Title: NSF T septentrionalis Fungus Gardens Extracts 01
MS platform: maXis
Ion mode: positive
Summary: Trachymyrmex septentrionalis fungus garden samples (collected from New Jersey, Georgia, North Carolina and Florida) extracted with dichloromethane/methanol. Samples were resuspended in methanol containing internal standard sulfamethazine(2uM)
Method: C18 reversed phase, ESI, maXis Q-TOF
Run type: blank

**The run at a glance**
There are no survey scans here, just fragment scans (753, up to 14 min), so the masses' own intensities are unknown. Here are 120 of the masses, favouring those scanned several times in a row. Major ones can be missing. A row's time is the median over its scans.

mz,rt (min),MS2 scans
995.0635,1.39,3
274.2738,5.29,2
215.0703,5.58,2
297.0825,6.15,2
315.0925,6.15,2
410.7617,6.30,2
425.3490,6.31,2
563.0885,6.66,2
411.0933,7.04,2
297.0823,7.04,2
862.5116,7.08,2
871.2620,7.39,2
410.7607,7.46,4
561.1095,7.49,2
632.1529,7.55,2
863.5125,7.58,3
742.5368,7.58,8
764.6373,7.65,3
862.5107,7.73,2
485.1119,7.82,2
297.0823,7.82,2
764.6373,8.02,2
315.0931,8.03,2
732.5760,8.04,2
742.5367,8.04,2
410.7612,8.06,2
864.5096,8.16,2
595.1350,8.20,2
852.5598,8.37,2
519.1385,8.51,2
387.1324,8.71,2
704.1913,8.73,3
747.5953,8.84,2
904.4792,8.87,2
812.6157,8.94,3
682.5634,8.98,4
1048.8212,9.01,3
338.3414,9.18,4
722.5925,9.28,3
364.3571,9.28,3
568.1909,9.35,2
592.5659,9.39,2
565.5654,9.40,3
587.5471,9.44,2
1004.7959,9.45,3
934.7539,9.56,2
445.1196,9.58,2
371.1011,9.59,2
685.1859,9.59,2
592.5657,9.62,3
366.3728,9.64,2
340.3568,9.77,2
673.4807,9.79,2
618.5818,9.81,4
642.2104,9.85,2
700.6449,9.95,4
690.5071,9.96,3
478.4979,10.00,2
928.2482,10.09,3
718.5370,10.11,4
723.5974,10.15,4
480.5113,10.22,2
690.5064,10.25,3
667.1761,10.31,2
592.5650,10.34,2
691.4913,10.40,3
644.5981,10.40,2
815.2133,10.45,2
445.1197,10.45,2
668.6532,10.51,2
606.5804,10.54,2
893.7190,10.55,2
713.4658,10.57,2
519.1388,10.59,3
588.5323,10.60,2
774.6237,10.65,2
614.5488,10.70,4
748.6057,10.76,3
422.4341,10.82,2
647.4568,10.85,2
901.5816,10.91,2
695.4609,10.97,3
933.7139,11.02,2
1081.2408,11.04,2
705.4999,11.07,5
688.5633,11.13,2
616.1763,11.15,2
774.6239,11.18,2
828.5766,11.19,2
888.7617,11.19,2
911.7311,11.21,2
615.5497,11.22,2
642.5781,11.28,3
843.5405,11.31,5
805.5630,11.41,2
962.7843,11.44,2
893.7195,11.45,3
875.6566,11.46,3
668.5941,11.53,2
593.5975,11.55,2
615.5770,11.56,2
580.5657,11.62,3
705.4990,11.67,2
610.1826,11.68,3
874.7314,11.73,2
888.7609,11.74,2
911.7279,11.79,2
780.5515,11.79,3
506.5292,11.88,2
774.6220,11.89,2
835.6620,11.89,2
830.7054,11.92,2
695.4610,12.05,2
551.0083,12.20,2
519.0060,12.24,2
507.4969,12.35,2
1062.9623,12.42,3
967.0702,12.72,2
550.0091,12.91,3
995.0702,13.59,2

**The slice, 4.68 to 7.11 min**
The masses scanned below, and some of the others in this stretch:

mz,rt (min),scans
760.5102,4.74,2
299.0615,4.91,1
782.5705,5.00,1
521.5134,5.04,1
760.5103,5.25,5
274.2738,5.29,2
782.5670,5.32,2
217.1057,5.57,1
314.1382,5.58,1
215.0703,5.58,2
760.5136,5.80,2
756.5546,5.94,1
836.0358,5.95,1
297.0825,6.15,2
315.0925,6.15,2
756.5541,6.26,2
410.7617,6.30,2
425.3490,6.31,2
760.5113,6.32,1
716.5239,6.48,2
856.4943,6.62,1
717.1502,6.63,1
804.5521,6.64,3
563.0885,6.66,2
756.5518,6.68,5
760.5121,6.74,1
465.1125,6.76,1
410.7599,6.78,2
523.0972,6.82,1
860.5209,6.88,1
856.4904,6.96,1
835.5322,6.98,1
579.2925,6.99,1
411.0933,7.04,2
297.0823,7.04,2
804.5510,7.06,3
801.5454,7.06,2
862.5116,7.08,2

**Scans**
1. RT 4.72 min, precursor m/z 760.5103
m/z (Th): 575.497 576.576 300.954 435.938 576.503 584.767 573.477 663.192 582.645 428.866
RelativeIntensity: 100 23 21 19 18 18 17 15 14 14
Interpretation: The ion is C40H75NO10P+.

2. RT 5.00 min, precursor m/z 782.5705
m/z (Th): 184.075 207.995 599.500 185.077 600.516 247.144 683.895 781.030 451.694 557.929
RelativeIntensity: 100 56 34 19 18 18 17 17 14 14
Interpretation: Probably PC 36:4, C44H80NO8P, as [M+H]+.

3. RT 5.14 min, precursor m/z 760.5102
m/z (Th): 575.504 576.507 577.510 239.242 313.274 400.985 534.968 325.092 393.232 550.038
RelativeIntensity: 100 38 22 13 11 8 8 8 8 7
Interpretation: Level 3: PS 34:2 | C40H74NO10P | [M+H]+.
Peak assignments:
  313.274 C19H37O3+
  575.504 C37H67O4+

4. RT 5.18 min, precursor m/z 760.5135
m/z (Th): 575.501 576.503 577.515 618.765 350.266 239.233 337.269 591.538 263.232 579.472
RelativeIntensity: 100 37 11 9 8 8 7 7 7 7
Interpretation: phosphatidylserine; PS 34:2; C40H74NO10P; [M+H]+.
Peak assignments:
  575.501 C37H67O4+
  579.472 C32H68O6P+

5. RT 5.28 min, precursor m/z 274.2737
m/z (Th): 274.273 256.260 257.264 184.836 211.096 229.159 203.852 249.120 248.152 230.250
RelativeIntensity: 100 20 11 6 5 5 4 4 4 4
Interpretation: Best ion formula, uncertain: C16H36NO2+.

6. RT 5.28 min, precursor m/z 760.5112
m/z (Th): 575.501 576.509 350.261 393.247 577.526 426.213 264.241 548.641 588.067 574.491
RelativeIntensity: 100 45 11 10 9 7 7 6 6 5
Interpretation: [M+H]+ of PS 34:2, C40H74NO10P (rule-based lipid annotation).
Peak assignments:
  575.501 C37H67O4+
  576.509 C33H71NO4P+

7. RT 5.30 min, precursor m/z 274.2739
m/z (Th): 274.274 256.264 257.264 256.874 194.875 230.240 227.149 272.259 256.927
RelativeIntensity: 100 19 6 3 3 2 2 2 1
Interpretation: The ion is C16H36NO2+. Estimated probability 0.91.
Peak assignments:
  256.264 C16H34NO+ (loss of H2O)
  274.274 C16H36NO2+ precursor

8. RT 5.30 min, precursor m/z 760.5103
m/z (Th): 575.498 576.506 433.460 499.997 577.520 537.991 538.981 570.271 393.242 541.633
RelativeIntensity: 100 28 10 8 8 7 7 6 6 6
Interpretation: The ion is C40H75NO10P+.

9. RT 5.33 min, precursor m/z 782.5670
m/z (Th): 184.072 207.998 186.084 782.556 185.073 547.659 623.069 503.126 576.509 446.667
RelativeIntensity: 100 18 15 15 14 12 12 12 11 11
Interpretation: Best ion formula, uncertain: C44H81NO8P+.

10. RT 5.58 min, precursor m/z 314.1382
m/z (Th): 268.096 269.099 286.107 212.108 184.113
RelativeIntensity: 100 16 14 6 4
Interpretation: [M+H]+ of C18H19NO4, probably Coumarin 314, CCOC(=O)c1cc2cc3c4c(c2oc1=O)CCCN4CCC3. Estimated probability 0.89. Likely class: Coumarins and derivatives.
Possible structures for C18H19NO4 [M+H]+ (probability):
  Coumarin 314, CCOC(=O)c1cc2cc3c4c(c2oc1=O)CCCN4CCC3 89%
  not listed 11%
Peak assignments:
  184.113 C13H14N+
  212.108 C14H14NO+
  268.096 C16H14NO3+ (loss of C2H6O)
  286.107 C16H16NO4+ (loss of C2H4)

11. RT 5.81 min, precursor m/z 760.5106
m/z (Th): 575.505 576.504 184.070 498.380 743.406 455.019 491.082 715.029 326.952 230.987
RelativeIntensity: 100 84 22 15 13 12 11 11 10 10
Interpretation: phosphatidylserine; PS 34:2; C40H74NO10P; [M+H]+.
Peak assignments:
  498.380 C28H52NO6+
  575.505 C37H67O4+

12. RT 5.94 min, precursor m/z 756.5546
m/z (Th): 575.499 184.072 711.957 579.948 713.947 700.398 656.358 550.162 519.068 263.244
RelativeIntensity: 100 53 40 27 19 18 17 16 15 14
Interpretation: Level 3: PC 34:3 | C42H78NO8P | [M+H]+. Sum composition; the individual chains are not resolved.
Peak assignments:
  184.072 C5H15NO4P+

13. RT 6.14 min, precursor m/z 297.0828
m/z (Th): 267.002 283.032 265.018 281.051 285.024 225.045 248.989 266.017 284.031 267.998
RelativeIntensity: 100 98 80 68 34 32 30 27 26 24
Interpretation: Reads as siloxane background ion. This scan alone may not settle the call. Estimated probability 0.93.

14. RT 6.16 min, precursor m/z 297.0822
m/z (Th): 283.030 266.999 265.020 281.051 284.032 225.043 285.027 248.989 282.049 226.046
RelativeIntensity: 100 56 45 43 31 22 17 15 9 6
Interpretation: Reads as siloxane background ion. This scan alone may not settle the call. Estimated probability 0.93.

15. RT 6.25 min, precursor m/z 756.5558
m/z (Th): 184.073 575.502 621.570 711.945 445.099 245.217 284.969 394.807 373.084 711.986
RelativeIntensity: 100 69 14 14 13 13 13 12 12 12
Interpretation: Lipid: PC 34:3 (C42H78NO8P, [M+H]+).
Peak assignments:
  184.073 C5H15NO4P+
  575.502 C37H67O4+

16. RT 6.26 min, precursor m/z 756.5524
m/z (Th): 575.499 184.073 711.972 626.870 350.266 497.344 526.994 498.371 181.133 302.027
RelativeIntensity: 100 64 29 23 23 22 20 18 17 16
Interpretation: Level 3: PC 34:3 | C42H78NO8P | [M+H]+.
Peak assignments:
  184.073 C5H15NO4P+
  498.371 C28H53NO4P+

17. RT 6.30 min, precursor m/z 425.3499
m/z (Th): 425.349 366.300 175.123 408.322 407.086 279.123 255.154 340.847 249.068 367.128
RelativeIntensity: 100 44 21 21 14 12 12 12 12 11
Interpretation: The ion is C23H45N4O3+. This scan alone may not settle the call.

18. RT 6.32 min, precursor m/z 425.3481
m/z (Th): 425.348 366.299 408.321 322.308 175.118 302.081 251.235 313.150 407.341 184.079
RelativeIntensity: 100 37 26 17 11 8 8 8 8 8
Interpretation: Best ion formula, uncertain: C23H45N4O3+.

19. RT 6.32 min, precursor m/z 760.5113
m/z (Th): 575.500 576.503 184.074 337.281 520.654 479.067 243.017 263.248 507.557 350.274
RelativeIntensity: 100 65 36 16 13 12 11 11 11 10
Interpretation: Lipid: PS 34:2 (C40H74NO10P, [M+H]+).
Peak assignments:
  575.500 C37H67O4+

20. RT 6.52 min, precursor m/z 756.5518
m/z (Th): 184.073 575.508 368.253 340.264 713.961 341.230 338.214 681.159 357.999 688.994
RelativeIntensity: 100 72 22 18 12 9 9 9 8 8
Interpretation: Fragments are those of a phosphatidylcholine. Mass fits PC 34:3, C42H78NO8P, as [M+H]+.
Peak assignments:
  184.073 C5H15NO4P+
  340.264 C23H34NO+
  575.508 C40H65NO+•

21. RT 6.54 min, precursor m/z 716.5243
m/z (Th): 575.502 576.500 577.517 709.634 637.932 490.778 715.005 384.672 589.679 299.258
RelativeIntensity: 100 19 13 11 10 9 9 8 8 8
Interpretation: PE 34:2, C39H74NO8P, [M+H]+; phosphatidylethanolamine by its class-specific fragments. Only the total of carbons and double bonds is known.
Peak assignments:
  299.258 C18H35O3+
  575.502 C37H67O4+
  576.500 C36H66NO4+
  577.517 C37H69O4+

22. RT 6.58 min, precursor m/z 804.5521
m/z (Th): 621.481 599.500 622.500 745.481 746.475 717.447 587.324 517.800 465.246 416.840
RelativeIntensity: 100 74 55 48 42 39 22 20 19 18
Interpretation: Best ion formula, uncertain: C44H80NNaO8P+. This scan alone may not settle the call.

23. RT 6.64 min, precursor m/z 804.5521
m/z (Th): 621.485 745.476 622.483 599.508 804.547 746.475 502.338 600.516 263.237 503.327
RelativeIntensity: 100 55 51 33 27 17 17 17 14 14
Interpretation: Likely formula C44H80NO8P ([M+Na]+, ion C44H80NNaO8P+). Estimated probability 0.88.
Peak assignments:
  263.237 C18H31O+
  600.516 C42H66NO+
  745.476 C41H71NaO8P+ (loss of C3H9N)
  746.475 C40H70NNaO8P+ (loss of C4H10)
  804.547 C44H80NNaO8P+ precursor

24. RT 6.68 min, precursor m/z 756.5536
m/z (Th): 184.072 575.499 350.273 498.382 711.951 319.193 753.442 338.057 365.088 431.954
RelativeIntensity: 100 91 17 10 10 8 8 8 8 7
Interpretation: The ion is C42H79NO8P+.

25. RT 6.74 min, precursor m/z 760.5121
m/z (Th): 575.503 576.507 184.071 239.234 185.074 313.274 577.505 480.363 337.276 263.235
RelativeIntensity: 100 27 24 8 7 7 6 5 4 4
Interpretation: Lipid: PS 34:2 (C40H74NO10P, [M+H]+).
Peak assignments:
  313.274 C19H37O3+
  575.503 C37H67O4+

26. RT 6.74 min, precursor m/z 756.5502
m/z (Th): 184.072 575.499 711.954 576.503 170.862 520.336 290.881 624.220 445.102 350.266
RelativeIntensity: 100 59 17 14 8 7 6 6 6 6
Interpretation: PC 34:3, C42H78NO8P, [M+H]+; phosphatidylcholine by its class-specific fragments.

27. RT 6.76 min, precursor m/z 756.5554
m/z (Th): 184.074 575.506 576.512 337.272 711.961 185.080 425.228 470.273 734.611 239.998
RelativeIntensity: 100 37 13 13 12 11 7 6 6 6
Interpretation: phosphatidylcholine; PC 34:3; C42H78NO8P; [M+H]+.
Peak assignments:
  184.074 C5H15NO4P+
  337.272 C21H37O3+
  425.228 C19H38O8P+
  575.506 C40H65NO+•

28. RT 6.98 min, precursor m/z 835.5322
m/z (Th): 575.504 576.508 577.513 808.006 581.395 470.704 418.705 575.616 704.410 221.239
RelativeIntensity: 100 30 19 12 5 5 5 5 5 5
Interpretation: Likely formula C43H79O13P ([M+H]+, ion C43H80O13P+). Estimated probability 0.74.
Peak assignments:
  575.504 C37H67O4+
  581.395 C33H58O6P+

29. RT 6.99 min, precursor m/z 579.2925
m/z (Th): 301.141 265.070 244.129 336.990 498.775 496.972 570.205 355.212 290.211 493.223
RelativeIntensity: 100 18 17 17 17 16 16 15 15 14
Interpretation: Best ion formula, uncertain: C32H44NaO8+.

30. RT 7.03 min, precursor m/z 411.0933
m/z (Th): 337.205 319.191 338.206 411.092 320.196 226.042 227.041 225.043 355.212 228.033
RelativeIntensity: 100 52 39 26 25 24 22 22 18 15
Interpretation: Best ion formula, uncertain: C20H15F3N2NaO3+. This ion alone may not settle the call. Much of the strong signal is not assigned to this ion.

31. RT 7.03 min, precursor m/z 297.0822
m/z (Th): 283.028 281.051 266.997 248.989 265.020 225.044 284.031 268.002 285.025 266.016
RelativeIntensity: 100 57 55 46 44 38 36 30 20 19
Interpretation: Reads as siloxane background ion. This scan alone may not settle the call. Estimated probability 0.93.

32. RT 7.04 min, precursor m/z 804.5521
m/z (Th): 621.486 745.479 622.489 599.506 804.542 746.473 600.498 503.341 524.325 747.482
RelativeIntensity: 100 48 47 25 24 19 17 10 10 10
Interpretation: A weak lead: PC 36:4, C44H80NO8P, [M+Na]+. Estimated probability 0.53.
Peak assignments:
  745.479 C41H71NaO8P+ (loss of C3H9N)
  746.473 C40H70NNaO8P+ (loss of C4H10)
  804.542 C44H80NNaO8P+ precursor

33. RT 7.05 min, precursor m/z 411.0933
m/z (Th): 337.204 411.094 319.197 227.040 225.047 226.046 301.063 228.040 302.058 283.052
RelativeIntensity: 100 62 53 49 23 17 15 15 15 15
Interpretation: Best ion formula, uncertain: C20H15F3N2NaO3+. This ion alone may not settle the call.

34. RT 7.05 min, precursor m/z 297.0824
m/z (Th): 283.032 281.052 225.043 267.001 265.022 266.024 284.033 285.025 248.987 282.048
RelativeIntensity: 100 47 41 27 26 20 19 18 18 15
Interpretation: Reads as siloxane background ion. This scan alone may not settle the call. Estimated probability 0.93.

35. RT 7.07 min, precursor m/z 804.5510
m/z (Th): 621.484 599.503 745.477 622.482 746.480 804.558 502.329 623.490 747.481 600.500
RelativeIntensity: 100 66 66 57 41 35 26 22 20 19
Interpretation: A weak lead: PC 36:4, C44H80NO8P, [M+Na]+. Estimated probability 0.53.
Peak assignments:
  502.329 C26H49NO6P+
  745.477 C41H71NaO8P+ (loss of C3H9N)
  804.558 C44H80NNaO8P+ precursor

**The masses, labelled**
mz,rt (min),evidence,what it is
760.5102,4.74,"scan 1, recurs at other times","probably C40H75NO10P+ (perhaps background, or a peak's tail)"
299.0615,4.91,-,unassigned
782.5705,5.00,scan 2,"likely PC 36:4, C44H80NO8P [M+H]+"
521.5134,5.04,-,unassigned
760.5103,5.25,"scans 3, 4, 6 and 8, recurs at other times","PS 34:2, C40H74NO10P [M+H]+ (perhaps background, or a peak's tail)"
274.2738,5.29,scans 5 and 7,tentatively C16H36NO2+
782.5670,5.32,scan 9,tentatively C44H81NO8P+
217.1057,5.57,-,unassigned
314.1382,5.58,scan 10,"likely Coumarin 314, C18H19NO4 [M+H]+, usually a lab contaminant"
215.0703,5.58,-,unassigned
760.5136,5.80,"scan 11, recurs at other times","PS 34:2, C40H74NO10P [M+H]+ (perhaps background, or a peak's tail)"
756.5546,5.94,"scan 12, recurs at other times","PC 34:3, C42H78NO8P [M+H]+ (perhaps background, or a peak's tail)"
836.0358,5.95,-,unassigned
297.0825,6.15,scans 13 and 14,probably a siloxane background ion
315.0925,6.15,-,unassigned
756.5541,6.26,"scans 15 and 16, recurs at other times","PC 34:3, C42H78NO8P [M+H]+ (perhaps background, or a peak's tail)"
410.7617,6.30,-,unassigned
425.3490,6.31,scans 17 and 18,probably C23H45N4O3+
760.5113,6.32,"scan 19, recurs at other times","PS 34:2, C40H74NO10P [M+H]+ (perhaps background, or a peak's tail)"
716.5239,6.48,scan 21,"PE 34:2, C39H74NO8P [M+H]+"
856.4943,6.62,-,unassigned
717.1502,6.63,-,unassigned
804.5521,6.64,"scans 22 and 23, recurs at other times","probably C44H80NO8P [M+Na]+ (perhaps background, or a peak's tail)"
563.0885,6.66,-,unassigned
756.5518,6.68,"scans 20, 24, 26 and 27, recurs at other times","PC 34:3, C42H78NO8P [M+H]+ (perhaps background, or a peak's tail)"
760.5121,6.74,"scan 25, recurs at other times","PS 34:2, C40H74NO10P [M+H]+ (perhaps background, or a peak's tail)"
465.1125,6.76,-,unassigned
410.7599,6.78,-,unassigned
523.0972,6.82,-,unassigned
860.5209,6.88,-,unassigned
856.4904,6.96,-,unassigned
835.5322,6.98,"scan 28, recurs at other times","probably C43H79O13P [M+H]+ (perhaps background, or a peak's tail)"
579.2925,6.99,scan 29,tentatively C32H44NaO8+
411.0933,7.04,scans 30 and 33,tentatively C20H15F3N2NaO3+ (the spectrum may be mixed)
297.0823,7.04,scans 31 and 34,probably a siloxane background ion
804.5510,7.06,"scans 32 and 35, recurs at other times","tentatively PC 36:4, C44H80NO8P [M+Na]+ (perhaps background, or a peak's tail)"
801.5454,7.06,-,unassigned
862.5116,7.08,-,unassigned